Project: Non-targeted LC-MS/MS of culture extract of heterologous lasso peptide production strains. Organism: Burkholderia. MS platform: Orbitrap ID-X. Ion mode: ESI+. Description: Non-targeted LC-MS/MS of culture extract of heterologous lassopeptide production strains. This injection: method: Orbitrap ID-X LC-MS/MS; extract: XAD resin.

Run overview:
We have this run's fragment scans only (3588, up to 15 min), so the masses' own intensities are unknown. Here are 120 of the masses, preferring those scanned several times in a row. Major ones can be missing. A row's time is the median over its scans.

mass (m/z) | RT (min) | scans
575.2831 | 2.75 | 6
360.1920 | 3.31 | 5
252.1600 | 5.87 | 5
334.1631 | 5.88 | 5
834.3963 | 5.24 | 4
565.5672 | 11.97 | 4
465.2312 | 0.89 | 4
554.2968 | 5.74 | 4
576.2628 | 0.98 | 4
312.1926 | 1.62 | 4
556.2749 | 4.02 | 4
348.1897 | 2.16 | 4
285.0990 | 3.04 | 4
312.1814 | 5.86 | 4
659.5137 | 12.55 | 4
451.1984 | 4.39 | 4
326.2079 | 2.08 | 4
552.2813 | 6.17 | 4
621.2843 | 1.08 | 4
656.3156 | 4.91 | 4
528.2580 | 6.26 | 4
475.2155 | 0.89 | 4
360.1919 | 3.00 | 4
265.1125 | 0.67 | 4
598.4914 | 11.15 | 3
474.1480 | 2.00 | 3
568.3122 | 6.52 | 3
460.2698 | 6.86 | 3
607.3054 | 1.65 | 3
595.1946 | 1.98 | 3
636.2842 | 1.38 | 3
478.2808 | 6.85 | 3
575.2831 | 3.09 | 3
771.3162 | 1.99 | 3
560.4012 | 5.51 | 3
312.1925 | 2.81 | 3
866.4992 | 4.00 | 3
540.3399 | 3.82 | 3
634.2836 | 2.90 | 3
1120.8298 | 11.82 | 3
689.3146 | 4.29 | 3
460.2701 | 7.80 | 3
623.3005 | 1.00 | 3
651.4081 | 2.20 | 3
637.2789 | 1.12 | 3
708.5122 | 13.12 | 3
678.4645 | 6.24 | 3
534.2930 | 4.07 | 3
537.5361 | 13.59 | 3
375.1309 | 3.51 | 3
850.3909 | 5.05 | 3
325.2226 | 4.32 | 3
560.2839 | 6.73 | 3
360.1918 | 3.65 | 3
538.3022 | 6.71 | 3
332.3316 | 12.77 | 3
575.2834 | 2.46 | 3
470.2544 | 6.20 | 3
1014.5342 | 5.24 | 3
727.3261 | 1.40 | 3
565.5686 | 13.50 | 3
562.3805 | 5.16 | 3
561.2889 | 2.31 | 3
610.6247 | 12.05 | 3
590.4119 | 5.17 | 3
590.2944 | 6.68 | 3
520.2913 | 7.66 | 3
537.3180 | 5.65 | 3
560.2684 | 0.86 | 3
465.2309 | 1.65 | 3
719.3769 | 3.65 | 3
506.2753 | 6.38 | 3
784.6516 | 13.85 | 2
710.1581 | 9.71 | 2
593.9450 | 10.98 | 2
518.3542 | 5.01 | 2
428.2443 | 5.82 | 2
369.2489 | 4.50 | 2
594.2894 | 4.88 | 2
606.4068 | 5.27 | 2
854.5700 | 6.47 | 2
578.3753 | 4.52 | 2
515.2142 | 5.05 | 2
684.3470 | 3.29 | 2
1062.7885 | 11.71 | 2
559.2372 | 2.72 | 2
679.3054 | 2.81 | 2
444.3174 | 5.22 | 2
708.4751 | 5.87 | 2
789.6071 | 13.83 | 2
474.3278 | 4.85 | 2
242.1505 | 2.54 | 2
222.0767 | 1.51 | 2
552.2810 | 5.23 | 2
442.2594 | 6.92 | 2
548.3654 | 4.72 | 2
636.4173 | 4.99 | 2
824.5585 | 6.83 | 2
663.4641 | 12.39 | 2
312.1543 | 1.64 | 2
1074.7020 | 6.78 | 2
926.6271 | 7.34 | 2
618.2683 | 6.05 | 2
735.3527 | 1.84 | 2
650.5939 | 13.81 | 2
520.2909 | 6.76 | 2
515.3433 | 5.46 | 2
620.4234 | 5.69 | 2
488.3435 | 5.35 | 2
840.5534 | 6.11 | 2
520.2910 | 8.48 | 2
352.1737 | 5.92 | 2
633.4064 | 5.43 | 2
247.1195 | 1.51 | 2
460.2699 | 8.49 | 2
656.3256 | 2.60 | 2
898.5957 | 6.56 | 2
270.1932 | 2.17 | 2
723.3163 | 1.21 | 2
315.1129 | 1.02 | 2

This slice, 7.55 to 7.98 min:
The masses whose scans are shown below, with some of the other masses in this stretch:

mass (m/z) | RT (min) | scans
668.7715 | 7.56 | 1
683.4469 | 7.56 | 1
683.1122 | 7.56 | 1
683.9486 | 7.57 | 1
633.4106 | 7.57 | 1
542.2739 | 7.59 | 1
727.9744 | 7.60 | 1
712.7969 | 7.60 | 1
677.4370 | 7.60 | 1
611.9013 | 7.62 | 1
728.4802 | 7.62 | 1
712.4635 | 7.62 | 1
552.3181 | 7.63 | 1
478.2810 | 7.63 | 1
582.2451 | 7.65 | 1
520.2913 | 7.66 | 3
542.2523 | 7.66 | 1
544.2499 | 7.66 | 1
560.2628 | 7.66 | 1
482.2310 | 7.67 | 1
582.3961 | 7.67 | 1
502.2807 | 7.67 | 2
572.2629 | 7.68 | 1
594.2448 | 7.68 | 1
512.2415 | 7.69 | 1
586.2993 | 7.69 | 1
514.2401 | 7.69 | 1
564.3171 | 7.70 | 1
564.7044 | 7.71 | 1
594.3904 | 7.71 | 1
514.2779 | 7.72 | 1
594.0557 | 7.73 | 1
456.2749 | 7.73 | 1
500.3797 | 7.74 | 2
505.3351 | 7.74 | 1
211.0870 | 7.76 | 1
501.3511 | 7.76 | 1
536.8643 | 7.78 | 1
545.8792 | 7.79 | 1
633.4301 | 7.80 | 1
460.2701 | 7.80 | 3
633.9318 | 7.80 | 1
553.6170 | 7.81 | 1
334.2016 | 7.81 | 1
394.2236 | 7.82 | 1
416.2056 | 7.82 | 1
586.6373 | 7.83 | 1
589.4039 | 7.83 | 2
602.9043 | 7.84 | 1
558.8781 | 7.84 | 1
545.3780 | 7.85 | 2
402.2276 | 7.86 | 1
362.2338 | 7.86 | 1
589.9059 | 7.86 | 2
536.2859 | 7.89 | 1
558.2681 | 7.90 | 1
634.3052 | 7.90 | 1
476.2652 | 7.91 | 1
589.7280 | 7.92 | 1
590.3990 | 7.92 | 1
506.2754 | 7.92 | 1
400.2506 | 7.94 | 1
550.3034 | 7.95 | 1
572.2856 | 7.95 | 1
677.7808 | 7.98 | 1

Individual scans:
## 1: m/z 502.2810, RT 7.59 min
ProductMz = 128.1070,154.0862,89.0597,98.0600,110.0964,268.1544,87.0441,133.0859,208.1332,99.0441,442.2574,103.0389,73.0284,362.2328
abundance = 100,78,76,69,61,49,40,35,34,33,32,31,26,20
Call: C28H40NO7+; most likely C28H39NO7 as [M+H]+. No structure assigned. Confidence 0.82.
Assigned peaks:
- 73.0284 = C3H5O2+
- 87.0441 = C4H7O2+
- 98.0600 = C5H8NO+
- 99.0441 = C5H7O2+
- 103.0389 = C4H7O3+
- 110.0964 = C7H12N+
- 128.1070 = C7H14NO+
- 154.0862 = C8H12NO2+
- 208.1332 = C12H18NO2+
- 268.1544 = C14H22NO4+
- 362.2328 = C21H32NO4+
- 442.2574 = C26H36NO5+ (loss of C2H4O2)

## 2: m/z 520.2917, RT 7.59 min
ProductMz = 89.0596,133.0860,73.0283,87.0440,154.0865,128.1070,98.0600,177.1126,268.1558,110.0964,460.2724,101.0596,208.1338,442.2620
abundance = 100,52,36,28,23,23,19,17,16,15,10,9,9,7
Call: Tentatively Spliceostatin D, C=C1CC(CC(=O)O)OC(C=CC(C)=CCC2OC(C)C(NC(=O)C=CC(C)OC(C)=O)CC2C)C1O or a related isomer (C28H41NO8, [M+H]+). Confidence 0.50.
Assigned peaks:
- 73.0283 = C3H5O2+
- 87.0440 = C4H7O2+
- 98.0600 = C5H8NO+
- 101.0596 = C5H9O2+
- 110.0964 = C7H12N+
- 128.1070 = C7H14NO+
- 154.0865 = C8H12NO2+
- 208.1338 = C12H18NO2+

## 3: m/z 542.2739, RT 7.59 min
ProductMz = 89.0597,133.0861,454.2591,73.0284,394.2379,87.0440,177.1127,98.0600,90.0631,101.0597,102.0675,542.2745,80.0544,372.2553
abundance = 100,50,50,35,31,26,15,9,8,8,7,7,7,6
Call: Elutes with scan 2, and together they fit one molecule, C28H41NO8, as [M+H]+ there and [M+Na]+ here. That would make the ion C28H41NNaO8+.
Assigned peaks:
- 73.0284 = C3H5O2+
- 87.0440 = C4H7O2+
- 98.0600 = C5H8NO+
- 101.0597 = C5H9O2+
- 394.2379 = C25H32NO3+
- 454.2591 = C27H36NO5+
- 542.2745 = C28H41NNaO8+ (precursor)
Ranked candidates for C28H41NO8 [M+Na]+:
- Thailanstatin D, CC(=O)OC(C)C=CC(=O)NC1CC(C)C(CC=C(C)C=CC2CC3(CO3)CC(CC(=O)O)O2)OC1C, p=0.11
- Spliceostatin D, C=C1CC(CC(=O)O)OC(C=CC(C)=CCC2OC(C)C(NC(=O)C=CC(C)OC(C)=O)CC2C)C1O, p=0.03
- not listed, p=0.86

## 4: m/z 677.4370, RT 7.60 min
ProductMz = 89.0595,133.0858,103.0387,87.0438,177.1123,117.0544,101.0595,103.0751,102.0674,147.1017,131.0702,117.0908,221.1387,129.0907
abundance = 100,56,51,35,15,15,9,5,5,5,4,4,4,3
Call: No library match. No confident formula. Low-mass fragments fit 117.0544 C5H9O3+, 103.0751 C5H11O2+, 103.0387 C4H7O3+, 101.0595 C5H9O2+, 89.0595 C4H9O2+, 87.0438 C4H7O2+.

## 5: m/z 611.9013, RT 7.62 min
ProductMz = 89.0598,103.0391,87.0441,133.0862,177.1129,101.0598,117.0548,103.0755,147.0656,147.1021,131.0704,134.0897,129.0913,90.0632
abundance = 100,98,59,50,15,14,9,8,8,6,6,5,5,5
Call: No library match. No confident formula. Low-mass fragments fit 147.1021 C7H15O3+, 147.0656 C6H11O4+, 131.0704 C6H11O3+, 117.0548 C5H9O3+, 103.0755 C5H11O2+, 103.0391 C4H7O3+, 101.0598 C5H9O2+, 89.0598 C4H9O2+, 87.0441 C4H7O2+.

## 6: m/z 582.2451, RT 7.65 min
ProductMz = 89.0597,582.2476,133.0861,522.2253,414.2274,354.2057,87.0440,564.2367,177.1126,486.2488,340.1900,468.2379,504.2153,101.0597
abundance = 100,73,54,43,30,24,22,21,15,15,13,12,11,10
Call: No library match. Formula candidates: C30H36N3O9+ 0.31. Low-mass fragments fit 101.0597 C5H9O2+, 89.0597 C4H9O2+, 87.0440 C4H7O2+.

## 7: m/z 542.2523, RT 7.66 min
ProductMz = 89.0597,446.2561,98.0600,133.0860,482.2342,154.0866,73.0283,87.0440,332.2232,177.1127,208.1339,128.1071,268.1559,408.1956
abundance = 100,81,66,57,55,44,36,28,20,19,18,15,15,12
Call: Best ion formula, uncertain: C27H41ClNO8+. Confidence 0.56.
Assigned peaks:
- 73.0283 = C3H5O2+
- 87.0440 = C4H7O2+
- 98.0600 = C5H8NO+
- 128.1071 = C7H14NO+
- 154.0866 = C8H12NO2+
- 208.1339 = C12H18NO2+
- 332.2232 = C20H30NO3+

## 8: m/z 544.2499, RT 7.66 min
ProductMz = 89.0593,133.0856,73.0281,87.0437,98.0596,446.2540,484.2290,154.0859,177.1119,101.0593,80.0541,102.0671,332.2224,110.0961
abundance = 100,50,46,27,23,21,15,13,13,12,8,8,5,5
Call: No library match. No confident formula. Mass differences fit C2H4O2 to 484.2290. Low-mass fragments fit 154.0859 C8H12NO2+, 101.0593 C5H9O2+, 98.0596 C5H8NO+, 89.0593 C4H9O2+, 87.0437 C4H7O2+, 73.0281 C3H5O2+.

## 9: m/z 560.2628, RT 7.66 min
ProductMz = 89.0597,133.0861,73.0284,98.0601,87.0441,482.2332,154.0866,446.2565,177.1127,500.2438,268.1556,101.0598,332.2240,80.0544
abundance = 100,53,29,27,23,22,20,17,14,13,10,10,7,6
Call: C27H43ClNO9+; most likely C27H42ClNO9 as [M+H]+. No structure assigned. This scan alone may not settle the call. Confidence 0.79.
Assigned peaks:
- 73.0284 = C3H5O2+
- 87.0441 = C4H7O2+
- 89.0597 = C4H9O2+
- 98.0601 = C5H8NO+
- 101.0598 = C5H9O2+
- 154.0866 = C8H12NO2+
- 177.1127 = C8H17O4+

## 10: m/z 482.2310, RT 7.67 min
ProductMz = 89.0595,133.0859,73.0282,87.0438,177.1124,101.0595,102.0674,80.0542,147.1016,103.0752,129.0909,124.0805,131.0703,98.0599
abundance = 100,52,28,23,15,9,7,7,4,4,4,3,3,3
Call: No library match. Formula candidates: C24H37NO7P+ 0.28. Low-mass fragments fit 101.0595 C5H9O2+, 89.0595 C4H9O2+, 87.0438 C4H7O2+, 73.0282 C3H5O2+.

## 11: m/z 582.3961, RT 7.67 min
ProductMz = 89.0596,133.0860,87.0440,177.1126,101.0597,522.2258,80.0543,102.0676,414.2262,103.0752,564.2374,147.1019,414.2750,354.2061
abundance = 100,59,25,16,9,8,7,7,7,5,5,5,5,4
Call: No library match. No confident formula. Low-mass fragments fit 101.0597 C5H9O2+, 89.0596 C4H9O2+, 87.0440 C4H7O2+.

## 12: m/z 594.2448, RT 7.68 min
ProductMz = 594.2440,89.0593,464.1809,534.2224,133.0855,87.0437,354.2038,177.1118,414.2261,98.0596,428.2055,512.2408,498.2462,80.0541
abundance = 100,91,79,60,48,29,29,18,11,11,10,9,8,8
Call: C28H42ClNNaO9+; most likely C28H42ClNO9 as [M+Na]+. No structure assigned. This scan alone may not settle the call. Confidence 0.90.
Assigned peaks:
- 87.0437 = C4H7O2+
- 89.0593 = C4H9O2+
- 98.0596 = C5H8NO+
- 177.1118 = C8H17O4+
- 464.1809 = C22H32ClNNaO6+
- 512.2408 = C26H39ClNO7+ (loss of C2H3NaO2)
- 534.2224 = C26H38ClNNaO7+ (loss of C2H4O2)
- 594.2440 = C28H42ClNNaO9+ (precursor)
Ranked candidates for C28H42ClNO9 [M+Na]+:
- Thailanstatin B, CC(=O)OC(C)C=CC(=O)NC1CC(C)C(CC=C(C)C=CC2OC(CC(=O)O)CC(O)(CCl)C2O)OC1C, p=0.31
- not listed, p=0.69

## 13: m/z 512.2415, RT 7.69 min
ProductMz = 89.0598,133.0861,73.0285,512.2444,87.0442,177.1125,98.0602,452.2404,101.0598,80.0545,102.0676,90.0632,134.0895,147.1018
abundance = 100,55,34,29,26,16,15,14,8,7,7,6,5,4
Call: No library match. Formula candidates: C25H39NO8P+ 0.58. Top candidate: [M+H]+ of C25H38NO8P. Assuming C25H39NO8P+: fragments: 177.1125 C8H17O4+, 147.1018 C7H15O3+, 101.0598 C5H9O2+, 98.0602 C5H8NO+, 89.0598 C4H9O2+, 87.0442 C4H7O2+, 73.0285 C3H5O2+.

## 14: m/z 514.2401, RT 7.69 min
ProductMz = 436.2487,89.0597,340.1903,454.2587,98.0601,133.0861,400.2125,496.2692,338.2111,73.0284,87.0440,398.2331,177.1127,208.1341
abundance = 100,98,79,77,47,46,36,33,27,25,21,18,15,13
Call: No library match. No confident formula. Low-mass fragments fit 98.0601 C5H8NO+, 89.0597 C4H9O2+, 87.0440 C4H7O2+, 73.0284 C3H5O2+.

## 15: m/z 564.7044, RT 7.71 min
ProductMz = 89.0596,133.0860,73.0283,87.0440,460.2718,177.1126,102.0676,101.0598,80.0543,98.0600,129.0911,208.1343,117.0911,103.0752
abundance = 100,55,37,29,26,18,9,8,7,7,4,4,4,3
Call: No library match. No confident formula. Low-mass fragments fit 101.0598 C5H9O2+, 98.0600 C5H8NO+, 89.0596 C4H9O2+, 87.0440 C4H7O2+, 73.0283 C3H5O2+.

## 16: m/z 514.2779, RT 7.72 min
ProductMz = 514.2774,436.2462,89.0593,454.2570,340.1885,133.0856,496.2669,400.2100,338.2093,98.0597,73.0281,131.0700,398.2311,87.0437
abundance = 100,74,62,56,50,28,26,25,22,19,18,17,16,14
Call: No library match. Formula candidates: C27H41NNaO7+ 0.64. Top candidate: [M+Na]+ of C27H41NO7. Assuming C27H41NNaO7+: fragment formulas: 496.2669 C27H39NNaO6+, 454.2570 C25H37NNaO5+, 436.2462 C25H35NNaO4+, 400.2100 C21H31NNaO5+, 398.2311 C22H33NNaO4+, 340.1885 C19H27NNaO3+, 338.2093 C20H29NNaO2+, 131.0700 C6H11O3+, 98.0597 C5H8NO+, 87.0437 C4H7O2+, 73.0281 C3H5O2+. Mass differences fit H2O to 496.2669, C2H4O2 to 454.2570.

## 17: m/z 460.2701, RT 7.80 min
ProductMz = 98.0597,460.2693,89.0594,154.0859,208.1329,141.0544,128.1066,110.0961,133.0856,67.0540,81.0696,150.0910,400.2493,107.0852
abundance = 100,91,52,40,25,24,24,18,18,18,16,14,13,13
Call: The ion is C26H38NO6+. Confidence 1.00.
Assigned peaks:
- 67.0540 = C5H7+
- 81.0696 = C6H9+
- 98.0597 = C5H8NO+
- 107.0852 = C8H11+
- 110.0961 = C7H12N+
- 128.1066 = C7H14NO+
- 141.0544 = C7H9O3+
- 150.0910 = C9H12NO+
- 154.0859 = C8H12NO2+
- 208.1329 = C12H18NO2+
- 400.2493 = C24H34NO4+ (loss of C2H4O2)
- 460.2693 = C26H38NO6+ (precursor)

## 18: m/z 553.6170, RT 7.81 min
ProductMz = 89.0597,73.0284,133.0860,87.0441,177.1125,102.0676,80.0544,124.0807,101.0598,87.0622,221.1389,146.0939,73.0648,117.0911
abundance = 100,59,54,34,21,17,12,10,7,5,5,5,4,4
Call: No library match. No confident formula. Low-mass fragments fit 101.0598 C5H9O2+, 89.0597 C4H9O2+, 87.0441 C4H7O2+, 73.0284 C3H5O2+.

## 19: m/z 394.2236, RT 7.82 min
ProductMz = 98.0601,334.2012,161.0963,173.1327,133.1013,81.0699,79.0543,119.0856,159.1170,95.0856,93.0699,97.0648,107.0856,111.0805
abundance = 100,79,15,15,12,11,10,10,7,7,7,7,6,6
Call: Likely Spliceostatin G, CC(=O)OC(C)C=CC(=O)NC1CC(C)C(CC=C(C)C=CC(=O)O)OC1C (C21H31NO6, [M+H]+). Confidence 0.72.
Assigned peaks:
- 79.0543 = C6H7+
- 81.0699 = C6H9+
- 93.0699 = C7H9+
- 95.0856 = C7H11+
- 97.0648 = C6H9O+
- 98.0601 = C5H8NO+
- 107.0856 = C8H11+
- 111.0805 = C7H11O+
- 119.0856 = C9H11+
- 159.1170 = C12H15+
- 161.0963 = C11H13O+
- 173.1327 = C13H17+
- 334.2012 = C19H28NO4+ (piece *C(C)C=CC(=O)NC1CC(C)C(CC=C(C)C=CC(=O)O)OC1C)
Ranked candidates for C21H31NO6 [M+H]+:
- Spliceostatin G, CC(=O)OC(C)C=CC(=O)NC1CC(C)C(CC=C(C)C=CC(=O)O)OC1C, p=0.72
- not listed, p=0.28

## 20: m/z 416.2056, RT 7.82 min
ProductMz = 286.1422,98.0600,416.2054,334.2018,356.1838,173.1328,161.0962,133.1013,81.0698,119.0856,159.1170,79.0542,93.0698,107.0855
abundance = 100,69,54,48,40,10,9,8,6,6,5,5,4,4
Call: Appears at about the same time as scan 19, and the two masses fit one molecule, C21H31NO6, as [M+H]+ there and [M+Na]+ here. Tentatively Spliceostatin G, CC(=O)OC(C)C=CC(=O)NC1CC(C)C(CC=C(C)C=CC(=O)O)OC1C (C21H31NO6, [M+Na]+). Another ion of the same compound would help confirm this. Confidence 0.67.
Assigned peaks:
- 79.0542 = C6H7+
- 81.0698 = C6H9+
- 93.0698 = C7H9+
- 98.0600 = C5H8NO+
- 107.0855 = C8H11+
- 119.0856 = C9H11+
- 159.1170 = C12H15+
- 161.0962 = C11H13O+
- 173.1328 = C13H17+
- 286.1422 = C15H21NNaO3+
- 334.2018 = C19H28NO4+ (loss of C2H3NaO2)
- 356.1838 = C19H27NNaO4+ (loss of C2H4O2)
- 416.2054 = C21H31NNaO6+ (precursor)

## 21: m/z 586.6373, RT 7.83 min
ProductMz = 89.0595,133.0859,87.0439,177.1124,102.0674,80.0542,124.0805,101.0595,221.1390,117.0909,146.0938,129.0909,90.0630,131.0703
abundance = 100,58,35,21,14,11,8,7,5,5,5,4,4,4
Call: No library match. No confident formula. Low-mass fragments fit 117.0909 C6H13O2+, 101.0595 C5H9O2+, 89.0595 C4H9O2+, 87.0439 C4H7O2+.

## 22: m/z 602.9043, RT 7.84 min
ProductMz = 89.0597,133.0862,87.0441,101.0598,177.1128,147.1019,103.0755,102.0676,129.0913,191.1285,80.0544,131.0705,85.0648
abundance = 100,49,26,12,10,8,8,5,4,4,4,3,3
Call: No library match. No confident formula. Low-mass fragments fit 147.1019 C7H15O3+, 103.0755 C5H11O2+, 101.0598 C5H9O2+, 89.0597 C4H9O2+, 87.0441 C4H7O2+.

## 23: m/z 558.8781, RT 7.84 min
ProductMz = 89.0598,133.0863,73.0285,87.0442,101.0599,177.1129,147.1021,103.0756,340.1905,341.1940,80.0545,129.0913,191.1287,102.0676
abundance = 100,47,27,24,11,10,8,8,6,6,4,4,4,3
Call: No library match. No confident formula. Low-mass fragments fit 147.1021 C7H15O3+, 103.0756 C5H11O2+, 101.0599 C5H9O2+, 89.0598 C4H9O2+, 87.0442 C4H7O2+, 73.0285 C3H5O2+.

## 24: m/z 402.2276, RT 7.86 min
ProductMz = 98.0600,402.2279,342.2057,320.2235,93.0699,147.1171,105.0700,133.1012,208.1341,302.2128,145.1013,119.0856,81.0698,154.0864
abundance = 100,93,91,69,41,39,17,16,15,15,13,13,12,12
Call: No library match. No confident formula. Mass differences fit C2H4O2 to 342.2057. Low-mass fragments fit 154.0864 C8H12NO2+, 147.1171 C11H15+, 145.1013 C11H13+, 119.0856 C9H11+, 105.0700 C8H9+, 98.0600 C5H8NO+, 93.0699 C7H9+, 81.0698 C6H9+.

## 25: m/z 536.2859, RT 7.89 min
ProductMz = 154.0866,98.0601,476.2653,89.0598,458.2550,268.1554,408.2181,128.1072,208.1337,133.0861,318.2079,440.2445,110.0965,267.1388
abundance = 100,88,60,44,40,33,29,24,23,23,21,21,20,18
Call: Tentatively Thailanstatin A, CC(=O)OC(C)C=CC(=O)NC1CC(C)C(CC=C(C)C=CC2OC(CC(=O)O)CC3(CO3)C2O)OC1C or a related isomer (C28H41NO9, [M+H]+). Confidence 0.50.
Assigned peaks:
- 89.0598 = C4H9O2+
- 98.0601 = C5H8NO+
- 110.0965 = C7H12N+
- 128.1072 = C7H14NO+
- 154.0866 = C8H12NO2+
- 208.1337 = C12H18NO2+
- 267.1388 = C18H19O2+
- 268.1554 = C14H22NO4+
- 408.2181 = C25H30NO4+
- 440.2445 = C26H34NO5+
- 458.2550 = C26H36NO6+ (loss of C2H6O3)
- 476.2653 = C26H38NO7+ (loss of C2H4O2)
Ranked candidates for C28H41NO9 [M+H]+:
- Thailanstatin A, CC(=O)OC(C)C=CC(=O)NC1CC(C)C(CC=C(C)C=CC2OC(CC(=O)O)CC3(CO3)C2O)OC1C, p=0.26
- not listed, p=0.74

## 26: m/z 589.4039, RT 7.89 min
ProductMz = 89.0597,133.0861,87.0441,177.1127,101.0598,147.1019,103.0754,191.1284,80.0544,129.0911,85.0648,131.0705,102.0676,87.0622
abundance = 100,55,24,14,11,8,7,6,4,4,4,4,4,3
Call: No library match. No confident formula. Low-mass fragments fit 147.1019 C7H15O3+, 103.0754 C5H11O2+, 101.0598 C5H9O2+, 89.0597 C4H9O2+, 87.0441 C4H7O2+.

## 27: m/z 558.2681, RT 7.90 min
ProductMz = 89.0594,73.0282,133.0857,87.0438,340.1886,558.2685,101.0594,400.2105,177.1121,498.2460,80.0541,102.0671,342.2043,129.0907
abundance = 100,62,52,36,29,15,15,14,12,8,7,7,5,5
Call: C28H41NNaO9+; most likely C28H41NO9 as [M+Na]+. No structure assigned. This scan alone may not settle the call. Confidence 0.70.
Assigned peaks:
- 73.0282 = C3H5O2+
- 87.0438 = C4H7O2+
- 89.0594 = C4H9O2+
- 101.0594 = C5H9O2+
- 129.0907 = C7H13O2+
- 177.1121 = C8H17O4+
- 340.1886 = C19H27NNaO3+
- 342.2043 = C19H29NNaO3+
- 400.2105 = C21H31NNaO5+
- 498.2460 = C26H37NNaO7+ (loss of C2H4O2)
- 558.2685 = C28H41NNaO9+ (precursor)
Ranked candidates for C28H41NO9 [M+Na]+:
- Thailanstatin A, CC(=O)OC(C)C=CC(=O)NC1CC(C)C(CC=C(C)C=CC2OC(CC(=O)O)CC3(CO3)C2O)OC1C, p=0.30
- not listed, p=0.70

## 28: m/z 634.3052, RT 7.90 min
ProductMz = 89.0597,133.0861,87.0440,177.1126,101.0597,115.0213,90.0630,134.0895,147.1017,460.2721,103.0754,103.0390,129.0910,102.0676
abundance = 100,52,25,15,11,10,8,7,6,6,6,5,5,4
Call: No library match. Formula candidates: C33H48NO9S+ 0.34. Low-mass fragments fit 147.1017 C7H15O3+, 103.0754 C5H11O2+, 103.0390 C4H7O3+, 101.0597 C5H9O2+, 89.0597 C4H9O2+, 87.0440 C4H7O2+.

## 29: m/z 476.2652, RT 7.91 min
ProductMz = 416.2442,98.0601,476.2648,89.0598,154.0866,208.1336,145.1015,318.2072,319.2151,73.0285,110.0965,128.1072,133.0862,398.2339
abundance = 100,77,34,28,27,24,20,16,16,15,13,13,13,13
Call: C26H38NO7+; most likely C26H37NO7 as [M+H]+. No structure assigned. Confidence 0.73.
Assigned peaks:
- 73.0285 = C3H5O2+
- 98.0601 = C5H8NO+
- 110.0965 = C7H12N+
- 128.1072 = C7H14NO+
- 145.1015 = C11H13+
- 154.0866 = C8H12NO2+
- 208.1336 = C12H18NO2+
- 318.2072 = C19H28NO3+
- 319.2151 = C19H29NO3+•
- 398.2339 = C24H32NO4+ (loss of C2H6O3)
- 416.2442 = C24H34NO5+ (loss of C2H4O2)
- 476.2648 = C26H38NO7+ (precursor)

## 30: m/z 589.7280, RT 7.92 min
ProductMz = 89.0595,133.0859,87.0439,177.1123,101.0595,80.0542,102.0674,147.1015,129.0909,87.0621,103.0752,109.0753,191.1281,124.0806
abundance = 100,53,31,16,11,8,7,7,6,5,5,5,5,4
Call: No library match. No confident formula. Low-mass fragments fit 147.1015 C7H15O3+, 129.0909 C7H13O2+, 103.0752 C5H11O2+, 101.0595 C5H9O2+, 89.0595 C4H9O2+, 87.0439 C4H7O2+.

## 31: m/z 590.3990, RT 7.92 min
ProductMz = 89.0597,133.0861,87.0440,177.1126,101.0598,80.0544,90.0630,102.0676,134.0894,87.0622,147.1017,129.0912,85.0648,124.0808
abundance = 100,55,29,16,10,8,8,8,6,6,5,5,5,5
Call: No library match. No confident formula. Low-mass fragments fit 147.1017 C7H15O3+, 129.0912 C7H13O2+, 101.0598 C5H9O2+, 89.0597 C4H9O2+, 87.0440 C4H7O2+, 85.0648 C5H9O+.

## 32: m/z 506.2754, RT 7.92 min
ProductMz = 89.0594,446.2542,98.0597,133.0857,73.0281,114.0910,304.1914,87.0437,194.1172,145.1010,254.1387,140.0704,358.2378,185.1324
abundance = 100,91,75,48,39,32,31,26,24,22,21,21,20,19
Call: The ion is C27H40NO8+. Confidence 1.00.
Assigned peaks:
- 73.0281 = C3H5O2+
- 87.0437 = C4H7O2+
- 98.0597 = C5H8NO+
- 114.0910 = C6H12NO+
- 140.0704 = C7H10NO2+
- 145.1010 = C11H13+
- 185.1324 = C14H17+
- 194.1172 = C11H16NO2+
- 254.1387 = C13H20NO4+
- 304.1914 = C18H26NO3+
- 358.2378 = C22H32NO3+
- 446.2542 = C25H36NO6+ (loss of C2H4O2)

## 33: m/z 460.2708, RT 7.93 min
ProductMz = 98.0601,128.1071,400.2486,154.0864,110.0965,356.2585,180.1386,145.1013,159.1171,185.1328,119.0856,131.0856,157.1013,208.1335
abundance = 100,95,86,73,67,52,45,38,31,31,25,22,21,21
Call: The ion is C26H38NO6+. Confidence 1.00.
Assigned peaks:
- 98.0601 = C5H8NO+
- 110.0965 = C7H12N+
- 119.0856 = C9H11+
- 128.1071 = C7H14NO+
- 131.0856 = C10H11+
- 145.1013 = C11H13+
- 154.0864 = C8H12NO2+
- 157.1013 = C12H13+
- 159.1171 = C12H15+
- 180.1386 = C11H18NO+
- 185.1328 = C14H17+
- 208.1335 = C12H18NO2+
- 356.2585 = C23H34NO2+
- 400.2486 = C24H34NO4+ (loss of C2H4O2)
Ranked candidates:
- CC(=O)OC(C)C=CC(=O)NC1CC(C)C(CC=C(C)C=CC2OCCC3(CO3)C2O)OC1C as [M+H-H2O]+, p=0.18
- Spliceostatin E, CC(=O)OC(C)C=CC(=O)NC1CC(C)C(CC=C(C)C=CC2CC(C)=CC(=O)O2)OC1C as [M+H]+, p=0.13
- not listed, p=0.69

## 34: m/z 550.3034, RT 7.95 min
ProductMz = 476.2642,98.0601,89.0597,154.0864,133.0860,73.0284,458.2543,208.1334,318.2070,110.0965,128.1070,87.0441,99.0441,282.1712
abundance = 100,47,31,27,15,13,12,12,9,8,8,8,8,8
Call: C29H44NO9+; most likely C29H43NO9 as [M+H]+. No structure assigned. Confidence 0.89.
Assigned peaks:
- 73.0284 = C3H5O2+
- 87.0441 = C4H7O2+
- 89.0597 = C4H9O2+
- 98.0601 = C5H8NO+
- 99.0441 = C5H7O2+
- 110.0965 = C7H12N+
- 128.1070 = C7H14NO+
- 154.0864 = C8H12NO2+
- 208.1334 = C12H18NO2+
- 318.2070 = C19H28NO3+
- 458.2543 = C26H36NO6+ (loss of C3H8O3)
- 476.2642 = C26H38NO7+ (loss of C3H6O2)
Ranked candidates for C29H43NO9 [M+H]+:
- COC(=O)CC1CC2(CO2)C(O)C(C=CC(C)=CCC2OC(C)C(NC(=O)C=CC(C)OC(C)=O)CC2C)O1, p=0.12
- CCC(=O)OC(C)C=CC(=O)NC1CC(C)C(CC=C(C)C=CC2OC(CC(=O)O)CC3(CO3)C2O)OC1C (in silico), p=0.08
- COC1CC2(CO2)C(OC(C)=O)C(C=CC(C)=CCC2OC(C)C(NC(=O)C=CC(C)OC(C)=O)CC2C)O1, p=0.04
- not listed, p=0.76

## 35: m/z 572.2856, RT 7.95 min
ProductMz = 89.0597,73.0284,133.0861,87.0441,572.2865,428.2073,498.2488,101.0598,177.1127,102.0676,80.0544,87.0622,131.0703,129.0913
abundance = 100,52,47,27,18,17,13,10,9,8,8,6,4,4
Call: Elutes with scan 34, and the two masses fit one molecule, C29H43NO9, as [M+H]+ there and [M+Na]+ here. The ion is then C29H43NNaO9+.
Assigned peaks:
- 73.0284 = C3H5O2+
- 87.0441 = C4H7O2+
- 89.0597 = C4H9O2+
- 101.0598 = C5H9O2+
- 131.0703 = C6H11O3+
- 177.1127 = C8H17O4+
- 428.2073 = C24H30NO6+
- 498.2488 = C28H36NO7+
- 572.2865 = C29H43NNaO9+ (precursor)

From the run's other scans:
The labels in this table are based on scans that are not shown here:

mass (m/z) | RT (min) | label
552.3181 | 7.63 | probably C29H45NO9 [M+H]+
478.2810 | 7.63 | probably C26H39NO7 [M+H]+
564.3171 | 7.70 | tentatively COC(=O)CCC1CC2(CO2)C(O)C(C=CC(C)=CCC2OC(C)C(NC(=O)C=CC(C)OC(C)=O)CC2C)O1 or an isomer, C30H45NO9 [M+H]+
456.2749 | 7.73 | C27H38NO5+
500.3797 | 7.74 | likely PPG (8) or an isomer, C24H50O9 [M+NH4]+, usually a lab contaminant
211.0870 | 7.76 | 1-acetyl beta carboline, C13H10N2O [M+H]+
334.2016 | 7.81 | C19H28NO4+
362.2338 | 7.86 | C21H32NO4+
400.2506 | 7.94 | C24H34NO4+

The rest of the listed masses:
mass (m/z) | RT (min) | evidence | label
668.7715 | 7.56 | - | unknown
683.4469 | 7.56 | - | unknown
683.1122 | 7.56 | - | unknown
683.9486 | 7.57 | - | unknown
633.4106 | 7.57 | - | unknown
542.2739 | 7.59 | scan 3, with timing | probably [M+Na]+ of the molecule that gives 520.2913 (tentatively Spliceostatin D or an isomer)
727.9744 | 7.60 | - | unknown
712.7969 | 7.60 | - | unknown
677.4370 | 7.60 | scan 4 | unknown
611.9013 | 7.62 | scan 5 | unknown
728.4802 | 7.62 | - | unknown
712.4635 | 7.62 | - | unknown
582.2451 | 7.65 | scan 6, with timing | probably [M+Na]+ of the molecule that gives 560.2628 (C27H42ClNO9)
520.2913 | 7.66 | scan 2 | tentatively Spliceostatin D or an isomer, C28H41NO8 [M+H]+
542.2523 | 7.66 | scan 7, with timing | probably [M+H-H2O]+ of the molecule that gives 560.2628 (C27H42ClNO9)
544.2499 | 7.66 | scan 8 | unknown
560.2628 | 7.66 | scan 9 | probably C27H42ClNO9 [M+H]+
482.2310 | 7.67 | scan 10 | unknown
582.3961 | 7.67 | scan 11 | unknown
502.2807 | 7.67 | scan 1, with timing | probably [M+H-H2O]+ of the molecule that gives 520.2913 (tentatively Spliceostatin D or an isomer)
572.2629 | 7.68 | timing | probably [M+H]+ of the molecule that gives 594.2448 (C28H42ClNO9)
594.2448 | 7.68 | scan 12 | probably C28H42ClNO9 [M+Na]+
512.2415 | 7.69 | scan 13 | unknown
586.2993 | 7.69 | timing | probably [M+Na]+ of the molecule that gives 564.3171 (C30H45NO9)
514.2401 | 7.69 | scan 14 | unknown
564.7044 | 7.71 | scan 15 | unknown
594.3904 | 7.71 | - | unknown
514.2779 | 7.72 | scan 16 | unknown
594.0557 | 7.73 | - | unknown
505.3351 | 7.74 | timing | probably [M+Na]+ of the molecule that gives 500.3797 (likely PPG (8) or an isomer), usually a lab contaminant
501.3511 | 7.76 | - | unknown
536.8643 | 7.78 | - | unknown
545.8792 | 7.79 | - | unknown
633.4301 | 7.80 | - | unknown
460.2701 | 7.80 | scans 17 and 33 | C26H38NO6+
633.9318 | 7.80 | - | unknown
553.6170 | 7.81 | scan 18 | unknown
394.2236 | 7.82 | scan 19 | likely Spliceostatin G, C21H31NO6 [M+H]+
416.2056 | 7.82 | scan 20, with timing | probably [M+Na]+ of the molecule that gives 394.2236 (likely Spliceostatin G)
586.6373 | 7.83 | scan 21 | unknown
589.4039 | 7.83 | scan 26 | unknown
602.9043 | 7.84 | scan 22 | unknown
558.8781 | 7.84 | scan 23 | unknown
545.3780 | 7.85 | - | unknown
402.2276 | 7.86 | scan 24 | unknown
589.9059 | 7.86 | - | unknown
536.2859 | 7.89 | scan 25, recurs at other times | tentatively Thailanstatin A or an isomer, C28H41NO9 [M+H]+ (perhaps background, or a peak's tail)
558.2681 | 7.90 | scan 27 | probably C28H41NO9 [M+Na]+
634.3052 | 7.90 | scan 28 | unknown
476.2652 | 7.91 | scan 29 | probably C26H37NO7 [M+H]+
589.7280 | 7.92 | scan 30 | unknown
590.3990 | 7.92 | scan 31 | unknown
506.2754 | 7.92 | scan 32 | C27H40NO8+
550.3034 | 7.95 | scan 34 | probably C29H43NO9 [M+H]+
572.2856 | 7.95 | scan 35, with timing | probably [M+Na]+ of the molecule that gives 550.3034 (C29H43NO9)
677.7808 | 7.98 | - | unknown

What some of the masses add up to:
- At 7.66 min, 3 masses probably come from one molecule, tentatively Spliceostatin D or an isomer (C28H41NO8): 520.2913 [M+H]+, 542.2739 [M+Na]+ and 502.2807 [M+H-H2O]+.
- At 7.66 min, 3 masses probably come from one molecule, C27H42ClNO9: 560.2628 [M+H]+, 582.2451 [M+Na]+ and 542.2523 [M+H-H2O]+.
- At 7.68 min, 2 masses probably come from one molecule, C28H42ClNO9: 594.2448 [M+Na]+ and 572.2629 [M+H]+.
- At 7.70 min, 2 masses probably come from one molecule, tentatively COC(=O)CCC1CC2(CO2)C(O)C(C=CC(C)=CCC2OC(C)C(NC(=O)C=CC(C)OC(C)=O)CC2C)O1 or an isomer (C30H45NO9): 564.3171 [M+H]+ and 586.2993 [M+Na]+.
- At 7.74 min, 2 masses probably come from one molecule, likely PPG (8) or an isomer (C24H50O9), usually a lab contaminant: 500.3797 [M+NH4]+ and 505.3351 [M+Na]+.
- At 7.82 min, 2 masses probably come from one molecule, likely Spliceostatin G (C21H31NO6): 394.2236 [M+H]+ and 416.2056 [M+Na]+.
- At 7.95 min, 2 masses probably come from one molecule, C29H43NO9: 550.3034 [M+H]+ and 572.2856 [M+Na]+.